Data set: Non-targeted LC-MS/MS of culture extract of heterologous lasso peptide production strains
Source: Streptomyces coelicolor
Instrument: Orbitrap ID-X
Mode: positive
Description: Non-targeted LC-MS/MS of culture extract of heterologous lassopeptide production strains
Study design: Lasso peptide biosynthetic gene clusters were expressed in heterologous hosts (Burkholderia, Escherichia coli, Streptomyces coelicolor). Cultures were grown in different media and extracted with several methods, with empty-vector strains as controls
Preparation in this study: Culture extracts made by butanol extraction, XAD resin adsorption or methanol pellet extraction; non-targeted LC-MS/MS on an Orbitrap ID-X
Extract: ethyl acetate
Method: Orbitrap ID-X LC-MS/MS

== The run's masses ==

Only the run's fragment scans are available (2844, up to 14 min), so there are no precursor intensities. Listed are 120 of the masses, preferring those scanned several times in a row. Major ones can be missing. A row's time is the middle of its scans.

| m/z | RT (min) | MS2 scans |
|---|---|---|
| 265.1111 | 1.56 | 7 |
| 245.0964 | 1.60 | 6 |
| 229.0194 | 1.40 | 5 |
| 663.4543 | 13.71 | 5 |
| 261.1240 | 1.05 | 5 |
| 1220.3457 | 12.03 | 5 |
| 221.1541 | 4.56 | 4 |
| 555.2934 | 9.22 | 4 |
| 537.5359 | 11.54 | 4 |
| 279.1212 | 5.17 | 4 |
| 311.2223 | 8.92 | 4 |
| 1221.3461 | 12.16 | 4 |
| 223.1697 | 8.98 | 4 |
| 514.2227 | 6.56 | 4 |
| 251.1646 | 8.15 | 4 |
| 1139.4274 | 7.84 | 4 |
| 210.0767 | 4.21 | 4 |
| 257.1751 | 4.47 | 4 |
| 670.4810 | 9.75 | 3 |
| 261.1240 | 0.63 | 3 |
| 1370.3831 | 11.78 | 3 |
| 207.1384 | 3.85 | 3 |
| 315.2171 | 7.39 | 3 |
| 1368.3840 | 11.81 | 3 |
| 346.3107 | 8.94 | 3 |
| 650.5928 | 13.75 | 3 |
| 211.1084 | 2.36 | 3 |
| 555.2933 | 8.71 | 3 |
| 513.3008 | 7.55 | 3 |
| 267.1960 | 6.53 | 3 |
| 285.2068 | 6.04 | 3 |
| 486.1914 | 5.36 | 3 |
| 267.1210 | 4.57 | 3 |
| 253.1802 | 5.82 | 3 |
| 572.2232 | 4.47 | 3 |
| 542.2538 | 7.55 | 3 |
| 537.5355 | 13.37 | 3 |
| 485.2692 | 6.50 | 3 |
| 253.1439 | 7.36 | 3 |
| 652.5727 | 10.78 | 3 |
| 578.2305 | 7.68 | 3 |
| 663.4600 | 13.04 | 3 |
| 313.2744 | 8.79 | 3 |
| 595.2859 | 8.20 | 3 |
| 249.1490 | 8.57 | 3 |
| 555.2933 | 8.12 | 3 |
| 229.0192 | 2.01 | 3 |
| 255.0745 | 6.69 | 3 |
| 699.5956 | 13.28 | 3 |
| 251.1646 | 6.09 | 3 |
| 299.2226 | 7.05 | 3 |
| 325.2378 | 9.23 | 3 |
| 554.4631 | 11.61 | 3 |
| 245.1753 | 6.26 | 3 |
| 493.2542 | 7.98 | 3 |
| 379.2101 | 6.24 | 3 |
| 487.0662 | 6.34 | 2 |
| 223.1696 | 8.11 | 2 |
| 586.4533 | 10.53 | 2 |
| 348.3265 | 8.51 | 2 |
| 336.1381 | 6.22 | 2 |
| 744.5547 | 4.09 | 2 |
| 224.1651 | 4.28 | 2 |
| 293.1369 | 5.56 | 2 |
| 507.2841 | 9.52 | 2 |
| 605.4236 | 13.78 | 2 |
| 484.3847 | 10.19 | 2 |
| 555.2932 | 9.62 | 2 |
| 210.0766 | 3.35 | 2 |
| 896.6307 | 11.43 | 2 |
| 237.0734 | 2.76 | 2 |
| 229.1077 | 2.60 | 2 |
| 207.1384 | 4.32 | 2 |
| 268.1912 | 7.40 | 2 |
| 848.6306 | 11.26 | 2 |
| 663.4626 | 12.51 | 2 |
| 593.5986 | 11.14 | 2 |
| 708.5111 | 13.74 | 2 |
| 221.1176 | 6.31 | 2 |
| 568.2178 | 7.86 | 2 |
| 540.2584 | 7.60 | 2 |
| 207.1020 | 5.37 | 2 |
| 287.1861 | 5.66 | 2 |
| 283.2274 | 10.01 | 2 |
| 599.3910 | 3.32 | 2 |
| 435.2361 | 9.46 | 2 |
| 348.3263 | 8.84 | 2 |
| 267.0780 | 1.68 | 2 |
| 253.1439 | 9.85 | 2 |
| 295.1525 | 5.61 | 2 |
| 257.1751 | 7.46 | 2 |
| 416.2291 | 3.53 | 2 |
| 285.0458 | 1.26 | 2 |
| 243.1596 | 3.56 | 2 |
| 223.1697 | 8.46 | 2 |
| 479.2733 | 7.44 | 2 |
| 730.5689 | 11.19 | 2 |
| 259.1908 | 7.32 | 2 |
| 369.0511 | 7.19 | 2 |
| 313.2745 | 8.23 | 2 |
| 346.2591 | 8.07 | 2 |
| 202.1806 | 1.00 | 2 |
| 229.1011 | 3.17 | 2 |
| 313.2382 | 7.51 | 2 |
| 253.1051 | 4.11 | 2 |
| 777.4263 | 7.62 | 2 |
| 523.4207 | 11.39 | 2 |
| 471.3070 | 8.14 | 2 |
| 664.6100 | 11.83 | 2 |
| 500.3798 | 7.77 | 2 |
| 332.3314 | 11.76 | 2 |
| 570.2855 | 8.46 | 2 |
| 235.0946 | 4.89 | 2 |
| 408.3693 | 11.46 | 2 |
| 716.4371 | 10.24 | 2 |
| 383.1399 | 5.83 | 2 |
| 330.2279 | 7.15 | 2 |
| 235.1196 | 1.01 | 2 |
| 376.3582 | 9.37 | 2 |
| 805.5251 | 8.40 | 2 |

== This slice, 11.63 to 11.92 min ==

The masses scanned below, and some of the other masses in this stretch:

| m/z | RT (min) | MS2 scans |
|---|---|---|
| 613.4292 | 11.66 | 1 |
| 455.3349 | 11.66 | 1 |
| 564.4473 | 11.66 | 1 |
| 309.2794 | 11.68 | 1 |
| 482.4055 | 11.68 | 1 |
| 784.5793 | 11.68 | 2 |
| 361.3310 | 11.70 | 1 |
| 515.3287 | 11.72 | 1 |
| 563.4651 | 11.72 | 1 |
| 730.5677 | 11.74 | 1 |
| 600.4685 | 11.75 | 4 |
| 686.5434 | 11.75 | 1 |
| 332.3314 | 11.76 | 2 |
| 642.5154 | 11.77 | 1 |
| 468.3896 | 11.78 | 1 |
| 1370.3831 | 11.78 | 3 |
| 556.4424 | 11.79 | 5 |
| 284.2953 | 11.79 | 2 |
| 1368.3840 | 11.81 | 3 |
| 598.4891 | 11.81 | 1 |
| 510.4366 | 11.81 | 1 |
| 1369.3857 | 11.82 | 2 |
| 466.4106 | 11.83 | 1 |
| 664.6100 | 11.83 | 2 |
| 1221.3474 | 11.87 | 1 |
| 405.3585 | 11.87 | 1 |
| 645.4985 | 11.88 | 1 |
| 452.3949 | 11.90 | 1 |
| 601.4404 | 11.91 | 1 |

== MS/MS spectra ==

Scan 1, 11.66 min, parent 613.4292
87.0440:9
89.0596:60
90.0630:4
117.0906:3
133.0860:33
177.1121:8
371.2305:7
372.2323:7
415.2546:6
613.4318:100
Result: Ion C32H62NaO9+, likely [M+Na]+ of C32H62O9; structure open. Another ion of the same compound would help confirm this.
Peak assignments: 613.4318: C32H62NaO9+ precursor | 117.0906: C6H13O2+ | 87.0440: C4H7O2+

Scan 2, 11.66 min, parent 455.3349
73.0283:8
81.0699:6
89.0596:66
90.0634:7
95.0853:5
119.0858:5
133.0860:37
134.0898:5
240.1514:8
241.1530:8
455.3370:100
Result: Small ions: 133.0860 C6H13O3+, 119.0858 C9H11+, 95.0853 C7H11+, 89.0596 C4H9O2+, 81.0699 C6H9+, 73.0283 C3H5O2+. Often a marker: 133.0860 (polyethylene glycol unit), 89.0596 (polyethylene glycol unit); isomers are possible. Tentative formulas, best first: C24H48NaO6+, score 0.22. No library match.

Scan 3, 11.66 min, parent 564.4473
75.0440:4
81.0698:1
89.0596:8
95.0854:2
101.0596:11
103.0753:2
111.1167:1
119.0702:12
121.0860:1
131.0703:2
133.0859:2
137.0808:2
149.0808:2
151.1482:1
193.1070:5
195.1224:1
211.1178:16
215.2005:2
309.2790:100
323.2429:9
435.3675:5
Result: Tentatively CCCCCCCCC=CCCCCCCCC(=O)OCCOCCOCCOCCOCCOCCO or a related isomer (C30H58O8, [M+NH4]+). Class: Fatty Acyls. This scan alone may not settle the call.
Peak assignments: 435.3675: C24H51O6+ loss of C6H11NO2 | 323.2429: C16H35O6+ | 309.2790: C20H37O2+ | 211.1178: C8H19O6+ | 193.1070: C8H17O5+ | 119.0702: C5H11O3+ | 101.0596: C5H9O2+

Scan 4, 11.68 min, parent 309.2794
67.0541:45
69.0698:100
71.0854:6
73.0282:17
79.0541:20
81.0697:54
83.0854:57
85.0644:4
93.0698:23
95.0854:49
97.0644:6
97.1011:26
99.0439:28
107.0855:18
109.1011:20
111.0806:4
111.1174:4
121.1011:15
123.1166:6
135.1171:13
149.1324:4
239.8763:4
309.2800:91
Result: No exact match. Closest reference: FA 16:1 ([M+H]+ 255.2319), shifted by +54.0470 (+C4H6). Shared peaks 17, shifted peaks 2. Ion C20H37O2+, neutral C20H36O2. The scaffold is a hypothesis.
Peak assignments: 309.2800: C20H37O2+ precursor | 149.1324: C11H17+ loss of C9H20O2 | 135.1171: C10H15+ loss of C10H22O2 | 123.1166: C9H15+ loss of C11H22O2 | 121.1011: C9H13+ loss of C11H24O2 | 111.1174: C8H15+ loss of C12H22O2 | 111.0806: C7H11O+ loss of C13H26O | 109.1011: C8H13+ | 107.0855: C8H11+ | 97.1011: C7H13+ | 97.0644: C6H9O+ | 95.0854: C7H11+ | 93.0698: C7H9+ | 85.0644: C5H9O+ | 83.0854: C6H11+ | 81.0697: C6H9+ | 79.0541: C6H7+ | 71.0854: C5H11+ | 69.0698: C5H9+ | 67.0541: C5H7+

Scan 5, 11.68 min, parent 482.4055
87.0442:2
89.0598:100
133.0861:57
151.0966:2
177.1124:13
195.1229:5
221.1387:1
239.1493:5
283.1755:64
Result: Ion C25H56NO7+, likely [M+NH4]+ of C25H52O7; structure open. Class: Organooxygen compounds.
Chance of each structure for C25H52O7 [M+NH4]+: CCCCCCCCCCCCCOCCOCCOCCOCCOCCOCCO (0.27) | CCCCCCCCCCCC(C)OCCOCCOCCOCCOCCOCCO (in silico) (0.08) | something else (0.65)
Peak assignments: 283.1755: C12H27O7+ loss of C13H29N | 239.1493: C10H23O6+ | 195.1229: C8H19O5+

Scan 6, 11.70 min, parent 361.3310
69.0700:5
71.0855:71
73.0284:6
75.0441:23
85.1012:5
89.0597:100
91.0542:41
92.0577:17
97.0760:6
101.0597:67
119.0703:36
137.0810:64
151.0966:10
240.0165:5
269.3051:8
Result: Ion C21H45O4+, likely [M+H]+ of C21H44O4; structure open. This scan alone may not settle the call.
Chance of each structure for C21H44O4 [M+H]+: 1-hexadecoxy-3-(2-hydroxyethoxy)propan-2-ol, CCCCCCCCCCCCCCCCOCC(O)COCCO (0.30) | 3-(2-hexadecoxyethoxy)propane-1,2-diol, CCCCCCCCCCCCCCCCOCCOCC(O)CO (0.06) | something else (0.64)
Peak assignments: 151.0966: C6H15O4+ | 137.0810: C5H13O4+ | 119.0703: C5H11O3+ | 101.0597: C5H9O2+ | 91.0542: C7H7+ | 85.1012: C6H13+ | 75.0441: C3H7O2+ | 73.0284: C3H5O2+ | 71.0855: C5H11+ | 69.0700: C5H9+

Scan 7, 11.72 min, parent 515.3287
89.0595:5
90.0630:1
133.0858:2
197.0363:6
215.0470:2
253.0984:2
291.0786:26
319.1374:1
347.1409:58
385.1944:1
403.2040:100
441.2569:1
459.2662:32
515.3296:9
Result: Ion C31H48O4P+, likely [M+H]+ of C31H47O4P; structure open.
Peak assignments: 515.3296: C31H48O4P+ precursor | 459.2662: C27H40O4P+ loss of C4H8 | 403.2040: C23H32O4P+ loss of C8H16 | 347.1409: C19H24O4P+ loss of C12H24 | 291.0786: C15H16O4P+ | 197.0363: C9H10O3P+

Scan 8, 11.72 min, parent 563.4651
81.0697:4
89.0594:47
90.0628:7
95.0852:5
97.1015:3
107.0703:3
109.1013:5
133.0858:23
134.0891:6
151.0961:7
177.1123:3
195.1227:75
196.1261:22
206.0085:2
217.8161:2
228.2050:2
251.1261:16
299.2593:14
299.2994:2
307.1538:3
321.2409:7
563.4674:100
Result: Small ions: 133.0858 C6H13O3+, 109.1013 C8H13+, 95.0852 C7H11+, 89.0594 C4H9O2+, 81.0697 C6H9+. Often a marker: 133.0858 (polyethylene glycol unit), 89.0594 (polyethylene glycol unit); isomers are possible. No formula scored well. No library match.

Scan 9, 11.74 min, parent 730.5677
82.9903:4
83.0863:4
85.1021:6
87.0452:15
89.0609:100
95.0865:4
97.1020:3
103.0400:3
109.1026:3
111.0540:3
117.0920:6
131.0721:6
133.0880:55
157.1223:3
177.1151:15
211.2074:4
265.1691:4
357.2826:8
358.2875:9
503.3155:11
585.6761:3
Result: Tentative composition C37H80NO12+.

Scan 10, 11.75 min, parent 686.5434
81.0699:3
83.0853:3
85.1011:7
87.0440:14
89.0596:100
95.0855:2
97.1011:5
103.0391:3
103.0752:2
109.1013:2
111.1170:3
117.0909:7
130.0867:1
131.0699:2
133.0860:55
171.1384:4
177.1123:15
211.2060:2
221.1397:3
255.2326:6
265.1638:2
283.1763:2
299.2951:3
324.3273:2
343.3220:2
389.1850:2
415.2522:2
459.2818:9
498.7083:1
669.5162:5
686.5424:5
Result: Ion C35H76NO11+, likely [M+NH4]+ of C35H72O11; structure open.
Chance of each structure for C35H72O11 [M+NH4]+: CCCCCCCCCCCCCCCOCCOCCOCCOCCOCCOCCOCCOCCOCCOCCO (0.33) | CCCCCCCCCCCCCC(C)OCCOCCOCCOCCOCCOCCOCCOCCOCCOCCO (in silico) (0.04) | something else (0.63)
Peak assignments: 686.5424: C35H76NO11+ precursor | 669.5162: C35H73O11+ loss of NH3 | 255.2326: C16H31O2+ | 177.1123: C8H17O4+ | 171.1384: C10H19O2+ | 133.0860: C6H13O3+ | 117.0909: C6H13O2+ | 97.1011: C7H13+ | 89.0596: C4H9O2+ | 87.0440: C4H7O2+ | 85.1011: C6H13+

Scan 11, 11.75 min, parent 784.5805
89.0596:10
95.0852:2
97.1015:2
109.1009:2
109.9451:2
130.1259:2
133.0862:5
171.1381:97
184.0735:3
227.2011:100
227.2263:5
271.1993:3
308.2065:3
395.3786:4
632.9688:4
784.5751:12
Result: [M+NH4]+ of C40H78O13; probably CCCCCCCCCCCC(=O)OCCOCCOCCOCCOCCOCCOCCOCCOCCOCCOC(=O)CCCCCCC or a near isomer. Class: Glycerolipids.
Peak assignments: 784.5751: C40H82NO13+ precursor | 227.2011: C14H27O2+ | 171.1381: C10H19O2+ | 133.0862: C6H13O3+ | 89.0596: C4H9O2+

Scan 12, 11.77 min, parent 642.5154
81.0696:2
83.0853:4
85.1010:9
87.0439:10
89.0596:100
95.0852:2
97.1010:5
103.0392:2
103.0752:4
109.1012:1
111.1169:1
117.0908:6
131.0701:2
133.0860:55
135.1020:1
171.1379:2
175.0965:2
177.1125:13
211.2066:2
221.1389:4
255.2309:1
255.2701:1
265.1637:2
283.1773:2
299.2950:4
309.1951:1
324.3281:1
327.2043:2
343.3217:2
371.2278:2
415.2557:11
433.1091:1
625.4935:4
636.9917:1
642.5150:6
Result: Tentatively CCCCCCCCCCCCCCCOCCOCCOCCOCCOCCOCCOCCOCCOCCO or a related isomer (C33H68O10, [M+NH4]+). Class: Organooxygen compounds.
Peak assignments: 642.5150: C33H72NO10+ precursor | 299.2950: C19H39O2+ | 221.1389: C10H21O5+ | 177.1125: C8H17O4+ | 133.0860: C6H13O3+ | 117.0908: C6H13O2+ | 103.0752: C5H11O2+ | 97.1010: C7H13+ | 89.0596: C4H9O2+ | 87.0439: C4H7O2+ | 85.1010: C6H13+

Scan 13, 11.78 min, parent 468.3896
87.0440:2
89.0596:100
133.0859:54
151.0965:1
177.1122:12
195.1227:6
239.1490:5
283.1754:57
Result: Ion C24H54NO7+, likely [M+NH4]+ of C24H50O7; structure open. Class: Organooxygen compounds.
Chance of each structure for C24H50O7 [M+NH4]+: Hexaethylene glycol monododecyl ether, CCCCCCCCCCCCOCCOCCOCCOCCOCCOCCO (0.38) | CCCCCCCCCCC(C)OCCOCCOCCOCCOCCOCCO (in silico) (0.05) | something else (0.57)
Peak assignments: 283.1754: C12H27O7+ loss of C12H27N | 239.1490: C10H23O6+ | 195.1227: C8H19O5+

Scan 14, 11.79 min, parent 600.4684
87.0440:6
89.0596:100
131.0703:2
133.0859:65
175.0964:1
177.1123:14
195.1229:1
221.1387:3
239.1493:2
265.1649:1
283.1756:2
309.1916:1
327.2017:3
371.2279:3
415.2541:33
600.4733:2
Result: [M+NH4]+ of C30H62O10; probably Polidocanol, CCCCCCCCCCCCOCCOCCOCCOCCOCCOCCOCCOCCOCCO or a near isomer.
Peak assignments: 600.4733: C30H66NO10+ precursor | 415.2541: C18H39O10+ loss of C12H27N | 177.1123: C8H17O4+ | 133.0859: C6H13O3+ | 89.0596: C4H9O2+ | 87.0440: C4H7O2+

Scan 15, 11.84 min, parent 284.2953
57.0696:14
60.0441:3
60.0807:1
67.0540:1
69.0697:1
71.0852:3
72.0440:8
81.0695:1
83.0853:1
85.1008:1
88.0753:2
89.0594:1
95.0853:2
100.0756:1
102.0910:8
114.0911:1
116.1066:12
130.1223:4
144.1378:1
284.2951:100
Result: Tentatively N,N-dimethylhexadecanamide, CCCCCCCCCCCCCCCC(=O)N(C)C or a related isomer (C18H37NO, [M+H]+).
Peak assignments: 284.2951: C18H38NO+ precursor | 144.1378: C8H18NO+ loss of C10H20 | 130.1223: C7H16NO+ loss of C11H22 | 116.1066: C6H14NO+ loss of C12H24 | 114.0911: C6H12NO+ loss of C12H26 | 102.0910: C5H12NO+ loss of C13H26 | 100.0756: C5H10NO+ loss of C13H28 | 95.0853: C7H11+ | 88.0753: C4H10NO+ loss of C14H28 | 85.1008: C6H13+ loss of C12H25NO | 83.0853: C6H11+ | 81.0695: C6H9+ | 72.0440: C3H6NO+ | 71.0852: C5H11+ | 69.0697: C5H9+ | 67.0540: C5H7+ | 60.0807: C3H10N+ | 60.0441: C2H6NO+ | 57.0696: C4H9+

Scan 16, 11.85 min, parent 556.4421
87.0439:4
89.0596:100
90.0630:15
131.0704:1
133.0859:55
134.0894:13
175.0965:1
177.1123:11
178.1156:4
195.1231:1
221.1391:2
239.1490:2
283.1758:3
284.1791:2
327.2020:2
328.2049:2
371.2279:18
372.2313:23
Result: [M+NH4]+ of C28H58O9; probably Octaethylene glycol monododecyl ether, CCCCCCCCCCCCOCCOCCOCCOCCOCCOCCOCCOCCO or a near isomer. Class: Organooxygen compounds.
Peak assignments: 371.2279: C16H35O9+ loss of C12H27N | 177.1123: C8H17O4+ | 133.0859: C6H13O3+ | 89.0596: C4H9O2+ | 87.0439: C4H7O2+

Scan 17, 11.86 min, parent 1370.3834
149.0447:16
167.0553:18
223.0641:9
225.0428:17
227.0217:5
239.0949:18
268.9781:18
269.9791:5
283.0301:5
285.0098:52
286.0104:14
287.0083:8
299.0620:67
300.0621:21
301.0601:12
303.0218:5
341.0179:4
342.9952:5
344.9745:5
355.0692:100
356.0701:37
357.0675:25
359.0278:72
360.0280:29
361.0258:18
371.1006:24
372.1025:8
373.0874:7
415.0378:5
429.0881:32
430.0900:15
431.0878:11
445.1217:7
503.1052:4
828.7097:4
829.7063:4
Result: Likely siloxane background ion.

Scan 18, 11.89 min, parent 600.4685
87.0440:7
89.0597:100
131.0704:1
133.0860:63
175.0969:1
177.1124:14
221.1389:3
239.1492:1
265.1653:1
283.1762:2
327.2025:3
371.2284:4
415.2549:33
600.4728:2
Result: [M+NH4]+ of C30H62O10; probably Polidocanol, CCCCCCCCCCCCOCCOCCOCCOCCOCCOCCOCCOCCOCCO or a near isomer. Class: Organooxygen compounds.
Peak assignments: 600.4728: C30H66NO10+ precursor | 415.2549: C18H39O10+ loss of C12H27N | 177.1124: C8H17O4+ | 133.0860: C6H13O3+ | 89.0597: C4H9O2+ | 87.0440: C4H7O2+

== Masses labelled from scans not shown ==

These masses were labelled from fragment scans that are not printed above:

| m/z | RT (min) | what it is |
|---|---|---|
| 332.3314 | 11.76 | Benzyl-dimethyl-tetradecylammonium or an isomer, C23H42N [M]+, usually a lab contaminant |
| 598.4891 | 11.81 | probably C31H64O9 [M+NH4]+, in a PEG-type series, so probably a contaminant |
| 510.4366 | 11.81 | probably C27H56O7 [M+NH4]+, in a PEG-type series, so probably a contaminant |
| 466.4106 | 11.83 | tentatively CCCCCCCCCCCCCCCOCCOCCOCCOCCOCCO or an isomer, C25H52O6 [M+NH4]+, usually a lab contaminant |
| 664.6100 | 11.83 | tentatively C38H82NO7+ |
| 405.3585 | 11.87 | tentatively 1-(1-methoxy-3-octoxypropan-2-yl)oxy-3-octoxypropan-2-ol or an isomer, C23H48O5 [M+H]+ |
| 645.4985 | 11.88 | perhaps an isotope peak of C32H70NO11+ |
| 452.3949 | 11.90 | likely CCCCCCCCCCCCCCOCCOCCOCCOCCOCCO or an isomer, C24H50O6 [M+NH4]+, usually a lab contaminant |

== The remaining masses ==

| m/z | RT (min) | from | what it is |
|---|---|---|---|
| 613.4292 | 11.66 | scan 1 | probably C32H62O9 [M+Na]+ |
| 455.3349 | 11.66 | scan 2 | not assigned |
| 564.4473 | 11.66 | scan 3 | tentatively CCCCCCCCC=CCCCCCCCC(=O)OCCOCCOCCOCCOCCOCCO or an isomer, C30H58O8 [M+NH4]+, usually a lab contaminant |
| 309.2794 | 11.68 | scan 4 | probably C20H36O2 [M+H]+ |
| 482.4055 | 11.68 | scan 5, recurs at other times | probably C25H52O7 [M+NH4]+ (perhaps background, or a peak's tail) |
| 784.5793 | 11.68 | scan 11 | likely CCCCCCCCCCCC(=O)OCCOCCOCCOCCOCCOCCOCCOCCOCCOCCOC(=O)CCCCCCC or an isomer, C40H78O13 [M+NH4]+, usually a lab contaminant |
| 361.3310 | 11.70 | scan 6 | probably C21H44O4 [M+H]+ |
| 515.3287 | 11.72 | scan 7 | probably C31H47O4P [M+H]+ |
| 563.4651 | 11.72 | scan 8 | not assigned |
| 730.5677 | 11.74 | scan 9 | tentatively C37H80NO12+, in a PEG-type series, so probably a contaminant |
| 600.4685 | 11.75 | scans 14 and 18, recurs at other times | likely Polidocanol or an isomer, C30H62O10 [M+NH4]+, usually a lab contaminant (perhaps background, or a peak's tail) |
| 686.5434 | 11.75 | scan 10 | probably C35H72O11 [M+NH4]+, in a PEG-type series, so probably a contaminant |
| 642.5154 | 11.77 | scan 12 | tentatively CCCCCCCCCCCCCCCOCCOCCOCCOCCOCCOCCOCCOCCOCCO or an isomer, C33H68O10 [M+NH4]+, usually a lab contaminant |
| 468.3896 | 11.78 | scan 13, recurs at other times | probably C24H50O7 [M+NH4]+ (perhaps background, or a peak's tail) |
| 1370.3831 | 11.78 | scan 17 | probably a siloxane background ion |
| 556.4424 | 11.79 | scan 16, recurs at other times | likely Octaethylene glycol monododecyl ether or an isomer, C28H58O9 [M+NH4]+, usually a lab contaminant (perhaps background, or a peak's tail) |
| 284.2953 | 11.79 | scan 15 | tentatively N,N-dimethylhexadecanamide or an isomer, C18H37NO [M+H]+, usually a lab contaminant |
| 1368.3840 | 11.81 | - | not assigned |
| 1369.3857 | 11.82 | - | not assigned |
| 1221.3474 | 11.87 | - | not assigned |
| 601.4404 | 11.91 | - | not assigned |